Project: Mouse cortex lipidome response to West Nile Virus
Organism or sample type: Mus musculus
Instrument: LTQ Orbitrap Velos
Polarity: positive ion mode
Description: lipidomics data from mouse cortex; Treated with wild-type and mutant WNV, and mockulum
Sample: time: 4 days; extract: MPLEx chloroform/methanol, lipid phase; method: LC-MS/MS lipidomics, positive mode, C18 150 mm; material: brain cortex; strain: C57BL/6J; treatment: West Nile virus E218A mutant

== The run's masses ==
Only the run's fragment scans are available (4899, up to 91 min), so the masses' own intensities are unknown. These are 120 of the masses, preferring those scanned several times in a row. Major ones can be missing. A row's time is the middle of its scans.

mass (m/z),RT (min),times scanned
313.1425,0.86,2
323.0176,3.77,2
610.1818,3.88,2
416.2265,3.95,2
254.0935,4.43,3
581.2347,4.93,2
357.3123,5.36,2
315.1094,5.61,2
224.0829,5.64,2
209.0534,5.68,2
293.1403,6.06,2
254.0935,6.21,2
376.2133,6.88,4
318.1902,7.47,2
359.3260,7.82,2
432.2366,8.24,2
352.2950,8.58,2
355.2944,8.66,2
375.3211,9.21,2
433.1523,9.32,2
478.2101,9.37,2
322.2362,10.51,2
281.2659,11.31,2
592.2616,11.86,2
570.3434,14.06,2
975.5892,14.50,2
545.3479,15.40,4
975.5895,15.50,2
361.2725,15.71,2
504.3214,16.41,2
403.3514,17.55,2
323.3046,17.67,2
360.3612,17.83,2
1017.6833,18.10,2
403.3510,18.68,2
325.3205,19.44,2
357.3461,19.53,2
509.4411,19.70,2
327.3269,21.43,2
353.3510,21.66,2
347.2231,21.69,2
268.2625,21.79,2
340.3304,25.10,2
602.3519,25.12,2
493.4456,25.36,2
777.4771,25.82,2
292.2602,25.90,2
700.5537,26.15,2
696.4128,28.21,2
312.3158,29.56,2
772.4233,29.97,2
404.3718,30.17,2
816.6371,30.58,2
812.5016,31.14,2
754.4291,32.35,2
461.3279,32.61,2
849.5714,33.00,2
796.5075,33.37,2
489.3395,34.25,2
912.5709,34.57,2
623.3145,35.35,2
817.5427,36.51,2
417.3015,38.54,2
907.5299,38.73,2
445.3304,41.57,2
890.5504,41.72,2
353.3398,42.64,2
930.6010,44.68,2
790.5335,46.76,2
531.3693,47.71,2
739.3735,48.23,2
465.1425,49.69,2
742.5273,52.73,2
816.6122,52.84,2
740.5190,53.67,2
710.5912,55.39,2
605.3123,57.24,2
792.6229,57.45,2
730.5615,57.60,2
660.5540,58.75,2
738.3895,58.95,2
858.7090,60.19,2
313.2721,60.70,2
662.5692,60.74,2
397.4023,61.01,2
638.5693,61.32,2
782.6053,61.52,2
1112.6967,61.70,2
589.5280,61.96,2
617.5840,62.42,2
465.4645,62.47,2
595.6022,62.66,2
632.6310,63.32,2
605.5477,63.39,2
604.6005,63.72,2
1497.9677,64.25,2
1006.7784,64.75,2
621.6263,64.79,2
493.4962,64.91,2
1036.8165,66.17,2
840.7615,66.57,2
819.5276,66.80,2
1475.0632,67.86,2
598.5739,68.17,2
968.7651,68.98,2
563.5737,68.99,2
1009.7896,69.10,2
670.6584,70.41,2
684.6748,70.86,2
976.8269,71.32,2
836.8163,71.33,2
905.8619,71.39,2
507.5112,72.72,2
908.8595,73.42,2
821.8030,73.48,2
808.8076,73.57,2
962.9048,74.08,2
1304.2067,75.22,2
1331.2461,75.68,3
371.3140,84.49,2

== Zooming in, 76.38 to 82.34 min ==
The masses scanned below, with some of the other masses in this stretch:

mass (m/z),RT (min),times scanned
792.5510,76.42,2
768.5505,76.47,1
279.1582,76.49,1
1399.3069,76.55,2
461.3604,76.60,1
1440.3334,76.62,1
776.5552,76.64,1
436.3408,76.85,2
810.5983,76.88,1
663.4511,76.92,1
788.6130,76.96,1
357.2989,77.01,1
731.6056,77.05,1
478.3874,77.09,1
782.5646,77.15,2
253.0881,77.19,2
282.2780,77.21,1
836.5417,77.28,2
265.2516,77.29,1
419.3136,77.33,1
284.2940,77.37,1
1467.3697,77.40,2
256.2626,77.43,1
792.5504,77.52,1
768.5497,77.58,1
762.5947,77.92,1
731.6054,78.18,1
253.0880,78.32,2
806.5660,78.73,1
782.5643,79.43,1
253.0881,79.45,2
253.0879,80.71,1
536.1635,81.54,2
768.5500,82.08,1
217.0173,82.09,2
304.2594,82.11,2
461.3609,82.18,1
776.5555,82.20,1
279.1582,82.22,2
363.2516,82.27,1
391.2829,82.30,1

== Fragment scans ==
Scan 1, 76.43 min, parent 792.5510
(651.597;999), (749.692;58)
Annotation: Best ion formula, uncertain: C45H79NO8P+.

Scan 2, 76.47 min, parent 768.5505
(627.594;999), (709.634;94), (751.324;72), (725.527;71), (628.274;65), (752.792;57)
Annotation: Best ion formula, uncertain: C43H79NO8P+. Estimated probability 0.71.

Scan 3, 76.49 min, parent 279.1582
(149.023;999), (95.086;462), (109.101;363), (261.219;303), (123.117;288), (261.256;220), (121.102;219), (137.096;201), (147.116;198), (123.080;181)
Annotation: Ion C16H23O4+, likely [M+H]+ of C16H22O4; structure open. Estimated probability 0.93. Class: Benzene and substituted derivatives.
Ranked candidates for C16H22O4 [M+H]+:
- Dibutyl phthalate, CCCCOC(=O)c1ccccc1C(=O)OCCCC 20%
- Diisobutyl phthalate, CC(C)COC(=O)c1ccccc1C(=O)OCC(C)C 11%
- MEHP, CCCCC(CC)COC(=O)c1ccccc1C(=O)O 6%
- Octyl hydrogen phthalate, CCCCCCCCOC(=O)c1ccccc1C(=O)O 4%
- not listed 59%
Fragment ions:
- m/z 95.086 C7H11+ (C9H12O4 lost)
- m/z 109.101 C8H13+ (C8H10O4 lost)
- m/z 121.102 C9H13+ (C7H10O4 lost)
- m/z 123.080 C8H11O+ (C8H12O3 lost)
- m/z 123.117 C9H15+ (C7H8O4 lost)
- m/z 137.096 C9H13O+ (C7H10O3 lost)
- m/z 147.116 C11H15+ (C5H8O4 lost)
- m/z 149.023 C8H5O3+ (C8H18O lost)

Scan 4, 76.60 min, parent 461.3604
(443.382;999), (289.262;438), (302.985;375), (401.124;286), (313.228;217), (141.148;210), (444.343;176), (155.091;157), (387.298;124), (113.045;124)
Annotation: Ion formula C29H49O4+; adduct and structure open. A better scan would help confirm this.

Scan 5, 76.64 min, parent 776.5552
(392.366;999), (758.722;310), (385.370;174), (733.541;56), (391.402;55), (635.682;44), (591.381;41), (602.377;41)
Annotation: Ion formula C45H79NO7P+; adduct and structure open. A better scan would help confirm this.

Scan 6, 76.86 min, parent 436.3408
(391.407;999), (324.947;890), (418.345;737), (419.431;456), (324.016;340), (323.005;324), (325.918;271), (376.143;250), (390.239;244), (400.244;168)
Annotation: Best ion formula, uncertain: C26H46NO4+. Some main peaks are unassigned, so the spectrum may be mixed.

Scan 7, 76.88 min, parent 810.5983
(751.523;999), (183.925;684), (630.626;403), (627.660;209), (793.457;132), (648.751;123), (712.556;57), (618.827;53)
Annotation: Ion formula C46H85NO8P+; adduct and structure open.

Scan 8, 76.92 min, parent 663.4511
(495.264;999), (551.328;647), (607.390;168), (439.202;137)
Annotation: Likely Tris(2,4-di-tert-butylphenyl)phosphate, CC(C)(C)c1ccc(OP(=O)(Oc2ccc(C(C)(C)C)cc2C(C)(C)C)Oc2ccc(C(C)(C)C)cc2C(C)(C)C)c(C(C)(C)C)c1 (C42H63O4P, [M+H]+). Estimated probability 0.80.
Ranked candidates for C42H63O4P [M+H]+:
- Tris(2,4-di-tert-butylphenyl)phosphate, CC(C)(C)c1ccc(OP(=O)(Oc2ccc(C(C)(C)C)cc2C(C)(C)C)Oc2ccc(C(C)(C)C)cc2C(C)(C)C)c(C(C)(C)C)c1 80%
- tris(3,5-ditert-butylphenyl) phosphate, CC(C)(C)c1cc(OP(=O)(Oc2cc(C(C)(C)C)cc(C(C)(C)C)c2)Oc2cc(C(C)(C)C)cc(C(C)(C)C)c2)cc(C(C)(C)C)c1 4%
- not listed 16%
Fragment ions:
- m/z 439.202 C26H32O4P+
- m/z 495.264 C30H40O4P+ (C12H24 lost)
- m/z 551.328 C34H48O4P+ (C8H16 lost)
- m/z 607.390 C38H56O4P+ (C4H8 lost)

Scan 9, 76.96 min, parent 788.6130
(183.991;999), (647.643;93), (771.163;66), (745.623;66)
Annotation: Best ion formula, uncertain: C44H87NO8P+. Estimated probability 0.71.
Fragment ions:
- m/z 183.991 C7H5O4P+•

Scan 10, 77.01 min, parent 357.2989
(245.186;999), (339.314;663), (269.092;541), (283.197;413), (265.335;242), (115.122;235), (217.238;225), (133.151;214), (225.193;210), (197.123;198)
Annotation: Ion formula C21H41O4+; adduct and structure open. A better scan would help confirm this. Some main peaks are unassigned, so the spectrum may be mixed.

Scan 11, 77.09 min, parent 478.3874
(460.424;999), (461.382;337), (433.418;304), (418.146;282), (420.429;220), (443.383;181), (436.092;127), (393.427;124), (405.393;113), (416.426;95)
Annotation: Best ion formula, uncertain: C29H52NO4+. Some main peaks are unassigned, so the spectrum may be mixed.

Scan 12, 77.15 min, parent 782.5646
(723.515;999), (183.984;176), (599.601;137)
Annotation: Tentatively the lipid PC 34:1 (C42H82NO8P, [M+Na]+). A better scan would help confirm this. Estimated probability 0.50.
Fragment ions:
- m/z 599.601 C41H77NO+•

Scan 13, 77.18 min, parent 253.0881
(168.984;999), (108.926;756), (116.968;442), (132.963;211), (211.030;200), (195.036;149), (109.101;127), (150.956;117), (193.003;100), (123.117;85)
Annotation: By mass alone: 123.117 C9H15+, 109.101 C8H13+.

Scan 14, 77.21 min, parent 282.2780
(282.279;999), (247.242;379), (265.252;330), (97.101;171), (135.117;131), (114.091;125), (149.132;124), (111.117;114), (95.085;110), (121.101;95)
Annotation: Tentatively the lipid FA 18:1 amide (C18H35NO, [M+H]+). Estimated probability 0.50.
Fragment ions:
- m/z 95.085 C7H11+ (C11H25NO lost)
- m/z 97.101 C7H13+ (C11H23NO lost)
- m/z 111.117 C8H15+ (C10H21NO lost)
- m/z 114.091 C6H12NO+ (C12H24 lost)
- m/z 121.101 C9H13+
- m/z 135.117 C10H15+
- m/z 149.132 C11H17+
- m/z 247.242 C18H31+ (H2O + NH3 lost)
- m/z 265.252 C18H33O+ (NH3 lost)
- m/z 282.279 C18H36NO+ (precursor)

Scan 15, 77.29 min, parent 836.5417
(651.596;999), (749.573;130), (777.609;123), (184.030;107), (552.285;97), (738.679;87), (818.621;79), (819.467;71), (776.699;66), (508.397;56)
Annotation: Tentatively the lipid PS 40:6 (C46H78NO10P, [M+H]+). A better scan would help confirm this. Estimated probability 0.69.
Fragment ions:
- m/z 651.596 C44H77NO2+•

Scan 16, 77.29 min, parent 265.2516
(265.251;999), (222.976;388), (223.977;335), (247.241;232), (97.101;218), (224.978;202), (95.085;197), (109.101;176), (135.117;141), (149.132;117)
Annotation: Ion formula C18H33O+; adduct and structure open. Estimated probability 1.00. Class: Fatty Acyls.
Fragment ions:
- m/z 95.085 C7H11+ (C11H22O lost)
- m/z 97.101 C7H13+ (C11H20O lost)
- m/z 109.101 C8H13+ (C10H20O lost)
- m/z 135.117 C10H15+ (C8H18O lost)
- m/z 149.132 C11H17+ (C7H16O lost)
- m/z 247.241 C18H31+ (H2O lost)
- m/z 265.251 C18H33O+ (precursor)

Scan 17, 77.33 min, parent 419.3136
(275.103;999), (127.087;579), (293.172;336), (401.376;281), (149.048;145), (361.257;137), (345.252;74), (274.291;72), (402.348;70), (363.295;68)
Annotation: Ion formula C26H43O4+; adduct and structure open. A better scan would help confirm this. Some main peaks are unassigned, so the spectrum may be mixed.

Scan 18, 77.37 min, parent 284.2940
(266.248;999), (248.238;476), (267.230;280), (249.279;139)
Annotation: Best ion formula, uncertain: C18H38NO+.

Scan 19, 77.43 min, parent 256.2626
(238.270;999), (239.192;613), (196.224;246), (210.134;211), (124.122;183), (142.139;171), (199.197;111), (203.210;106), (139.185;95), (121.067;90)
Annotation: Best ion formula, uncertain: C16H34NO+.

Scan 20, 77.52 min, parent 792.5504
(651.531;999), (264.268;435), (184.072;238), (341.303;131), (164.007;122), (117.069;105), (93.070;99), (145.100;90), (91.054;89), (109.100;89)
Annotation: Ion formula C45H79NO8P+; adduct and structure open.

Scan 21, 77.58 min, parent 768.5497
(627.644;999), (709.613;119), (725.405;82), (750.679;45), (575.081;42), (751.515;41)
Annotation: Best ion formula, uncertain: C43H79NO8P+. A better scan would help confirm this. Some main peaks are unassigned, so the spectrum may be mixed.

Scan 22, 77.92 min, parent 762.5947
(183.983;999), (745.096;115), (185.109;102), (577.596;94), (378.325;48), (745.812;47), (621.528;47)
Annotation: Best ion formula, uncertain: C42H85NO8P+. A better scan would help confirm this. Some main peaks are unassigned, so the spectrum may be mixed.

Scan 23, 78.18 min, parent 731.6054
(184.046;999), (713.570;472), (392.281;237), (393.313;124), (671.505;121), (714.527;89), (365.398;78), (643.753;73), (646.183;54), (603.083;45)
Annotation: Best ion formula, uncertain: C41H84N2O6P+. A better scan would help confirm this.

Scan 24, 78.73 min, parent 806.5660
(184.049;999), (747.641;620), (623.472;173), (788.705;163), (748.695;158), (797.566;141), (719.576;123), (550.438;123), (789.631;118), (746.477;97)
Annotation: Tentatively the lipid PC 38:6 (C46H81NO8P, [M]+).

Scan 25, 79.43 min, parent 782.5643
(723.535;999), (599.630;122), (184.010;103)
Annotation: Best ion formula, uncertain: C42H82NNaO8P+. A better scan would help confirm this.

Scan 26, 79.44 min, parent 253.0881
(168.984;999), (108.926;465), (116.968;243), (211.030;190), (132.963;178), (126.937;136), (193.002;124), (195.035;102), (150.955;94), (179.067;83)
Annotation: Not annotated.

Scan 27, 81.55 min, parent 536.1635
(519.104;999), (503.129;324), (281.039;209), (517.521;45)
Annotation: Likely siloxane background ion. A better scan would help confirm this. Estimated probability 0.93.

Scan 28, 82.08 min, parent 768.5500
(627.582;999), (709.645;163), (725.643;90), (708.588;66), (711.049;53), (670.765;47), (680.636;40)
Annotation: Best ion formula, uncertain: C43H79NO8P+.

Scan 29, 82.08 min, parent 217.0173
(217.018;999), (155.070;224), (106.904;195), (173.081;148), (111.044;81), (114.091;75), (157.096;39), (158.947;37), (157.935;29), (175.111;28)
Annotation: By mass alone: 111.044 C6H7O2+.

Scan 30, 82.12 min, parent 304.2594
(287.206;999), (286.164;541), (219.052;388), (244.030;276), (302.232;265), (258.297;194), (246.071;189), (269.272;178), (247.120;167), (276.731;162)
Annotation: Ion formula C18H35NNaO+; adduct and structure open. This ion alone may not settle the call.

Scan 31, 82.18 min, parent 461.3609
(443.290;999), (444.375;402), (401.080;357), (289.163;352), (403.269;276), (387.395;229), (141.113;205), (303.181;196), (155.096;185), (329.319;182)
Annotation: Precursor loses C5H8O4 to 329.319. By mass alone: 141.113 C6H13N4+.

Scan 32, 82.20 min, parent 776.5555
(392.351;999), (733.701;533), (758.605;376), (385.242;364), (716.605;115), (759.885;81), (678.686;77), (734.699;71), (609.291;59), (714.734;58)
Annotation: Tentatively the lipid PE 40:5 (C45H80NO8P, [M+H-H2O]+).

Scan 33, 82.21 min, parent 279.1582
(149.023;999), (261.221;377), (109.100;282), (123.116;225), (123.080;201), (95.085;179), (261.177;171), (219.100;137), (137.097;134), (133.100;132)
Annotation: Ion C16H23O4+, likely [M+H]+ of C16H22O4; structure open. Estimated probability 0.82. Class: Benzene and substituted derivatives.
Ranked candidates for C16H22O4 [M+H]+:
- Dibutyl phthalate, CCCCOC(=O)c1ccccc1C(=O)OCCCC 9%
- 2-Methyl butyl propyl phthalate, CCCOC(=O)c1ccccc1C(=O)OCC(C)CC 3%
- not listed 88%
Fragment ions:
- m/z 95.085 C7H11+ (C9H12O4 lost)
- m/z 109.100 C8H13+ (C8H10O4 lost)
- m/z 123.080 C8H11O+ (C8H12O3 lost)
- m/z 123.116 C9H15+ (C7H8O4 lost)
- m/z 137.097 C9H13O+ (C7H10O3 lost)
- m/z 149.023 C8H5O3+ (C8H18O lost)

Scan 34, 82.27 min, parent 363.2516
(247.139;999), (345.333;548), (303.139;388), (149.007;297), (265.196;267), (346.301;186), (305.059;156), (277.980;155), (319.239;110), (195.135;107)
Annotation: Best ion formula, uncertain: C22H35O4+. Some main peaks are unassigned, so the spectrum may be mixed.

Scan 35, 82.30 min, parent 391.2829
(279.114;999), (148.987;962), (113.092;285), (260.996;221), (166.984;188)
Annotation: Best ion formula, uncertain: C24H39O4+. A better scan would help confirm this. Some main peaks are unassigned, so the spectrum may be mixed.

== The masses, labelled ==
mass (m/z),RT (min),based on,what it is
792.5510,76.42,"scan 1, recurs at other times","tentatively C45H79NO8P+ (perhaps background, or a peak's tail)"
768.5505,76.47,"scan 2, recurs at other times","tentatively C43H79NO8P+ (perhaps background, or a peak's tail)"
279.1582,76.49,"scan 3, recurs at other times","probably C16H22O4 [M+H]+ (perhaps background, or a peak's tail)"
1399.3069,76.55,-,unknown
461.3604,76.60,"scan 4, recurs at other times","probably C29H49O4+ (perhaps background, or a peak's tail)"
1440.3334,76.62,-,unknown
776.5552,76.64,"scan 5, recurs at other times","probably C45H79NO7P+ (perhaps background, or a peak's tail)"
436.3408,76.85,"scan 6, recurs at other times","tentatively C26H46NO4+ (the spectrum may be mixed) (perhaps background, or a peak's tail)"
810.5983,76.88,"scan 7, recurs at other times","probably C46H85NO8P+ (perhaps background, or a peak's tail)"
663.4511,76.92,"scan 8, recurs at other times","likely Tris(2,4-di-tert-butylphenyl)phosphate, C42H63O4P [M+H]+, usually a lab contaminant (perhaps background, or a peak's tail)"
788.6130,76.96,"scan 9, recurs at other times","tentatively C44H87NO8P+ (perhaps background, or a peak's tail)"
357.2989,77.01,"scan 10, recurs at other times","probably C21H41O4+ (the spectrum may be mixed) (perhaps background, or a peak's tail)"
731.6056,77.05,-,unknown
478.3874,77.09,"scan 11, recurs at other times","tentatively C29H52NO4+ (the spectrum may be mixed) (perhaps background, or a peak's tail)"
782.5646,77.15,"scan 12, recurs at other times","tentatively PC 34:1, C42H82NO8P [M+Na]+ (perhaps background, or a peak's tail)"
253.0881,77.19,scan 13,unknown
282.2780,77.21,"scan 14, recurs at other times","tentatively FA 18:1 amide, C18H35NO [M+H]+, usually a lab contaminant (perhaps background, or a peak's tail)"
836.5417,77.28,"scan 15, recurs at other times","tentatively PS 40:6, C46H78NO10P [M+H]+ (perhaps background, or a peak's tail)"
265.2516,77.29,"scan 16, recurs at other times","C18H33O+ (perhaps background, or a peak's tail)"
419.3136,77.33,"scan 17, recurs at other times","probably C26H43O4+ (the spectrum may be mixed) (perhaps background, or a peak's tail)"
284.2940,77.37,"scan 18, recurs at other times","tentatively C18H38NO+ (perhaps background, or a peak's tail)"
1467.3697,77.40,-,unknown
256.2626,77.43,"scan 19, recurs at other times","tentatively C16H34NO+ (perhaps background, or a peak's tail)"
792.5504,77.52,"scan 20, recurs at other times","probably C45H79NO8P+ (perhaps background, or a peak's tail)"
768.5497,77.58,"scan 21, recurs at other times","tentatively C43H79NO8P+ (the spectrum may be mixed) (perhaps background, or a peak's tail)"
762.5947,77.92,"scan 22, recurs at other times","tentatively C42H85NO8P+ (the spectrum may be mixed) (perhaps background, or a peak's tail)"
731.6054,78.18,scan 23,tentatively C41H84N2O6P+
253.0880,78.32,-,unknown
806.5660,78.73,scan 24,"tentatively PC 38:6, C46H81NO8P [M]+"
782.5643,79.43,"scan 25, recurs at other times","tentatively C42H82NNaO8P+ (perhaps background, or a peak's tail)"
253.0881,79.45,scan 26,unknown
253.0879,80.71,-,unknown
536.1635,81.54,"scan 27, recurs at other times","probably a siloxane background ion (perhaps background, or a peak's tail)"
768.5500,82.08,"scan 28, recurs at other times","tentatively C43H79NO8P+ (perhaps background, or a peak's tail)"
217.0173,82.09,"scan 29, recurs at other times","unknown (perhaps background, or a peak's tail)"
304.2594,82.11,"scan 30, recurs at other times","probably C18H35NNaO+ (perhaps background, or a peak's tail)"
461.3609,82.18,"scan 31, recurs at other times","unknown (perhaps background, or a peak's tail)"
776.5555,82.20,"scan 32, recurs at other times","tentatively PE 40:5, C45H80NO8P [M+H-H2O]+ (perhaps background, or a peak's tail)"
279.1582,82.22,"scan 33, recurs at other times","probably C16H22O4 [M+H]+ (perhaps background, or a peak's tail)"
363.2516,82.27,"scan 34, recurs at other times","tentatively C22H35O4+ (the spectrum may be mixed) (perhaps background, or a peak's tail)"
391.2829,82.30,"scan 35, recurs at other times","tentatively C24H39O4+ (the spectrum may be mixed) (perhaps background, or a peak's tail)"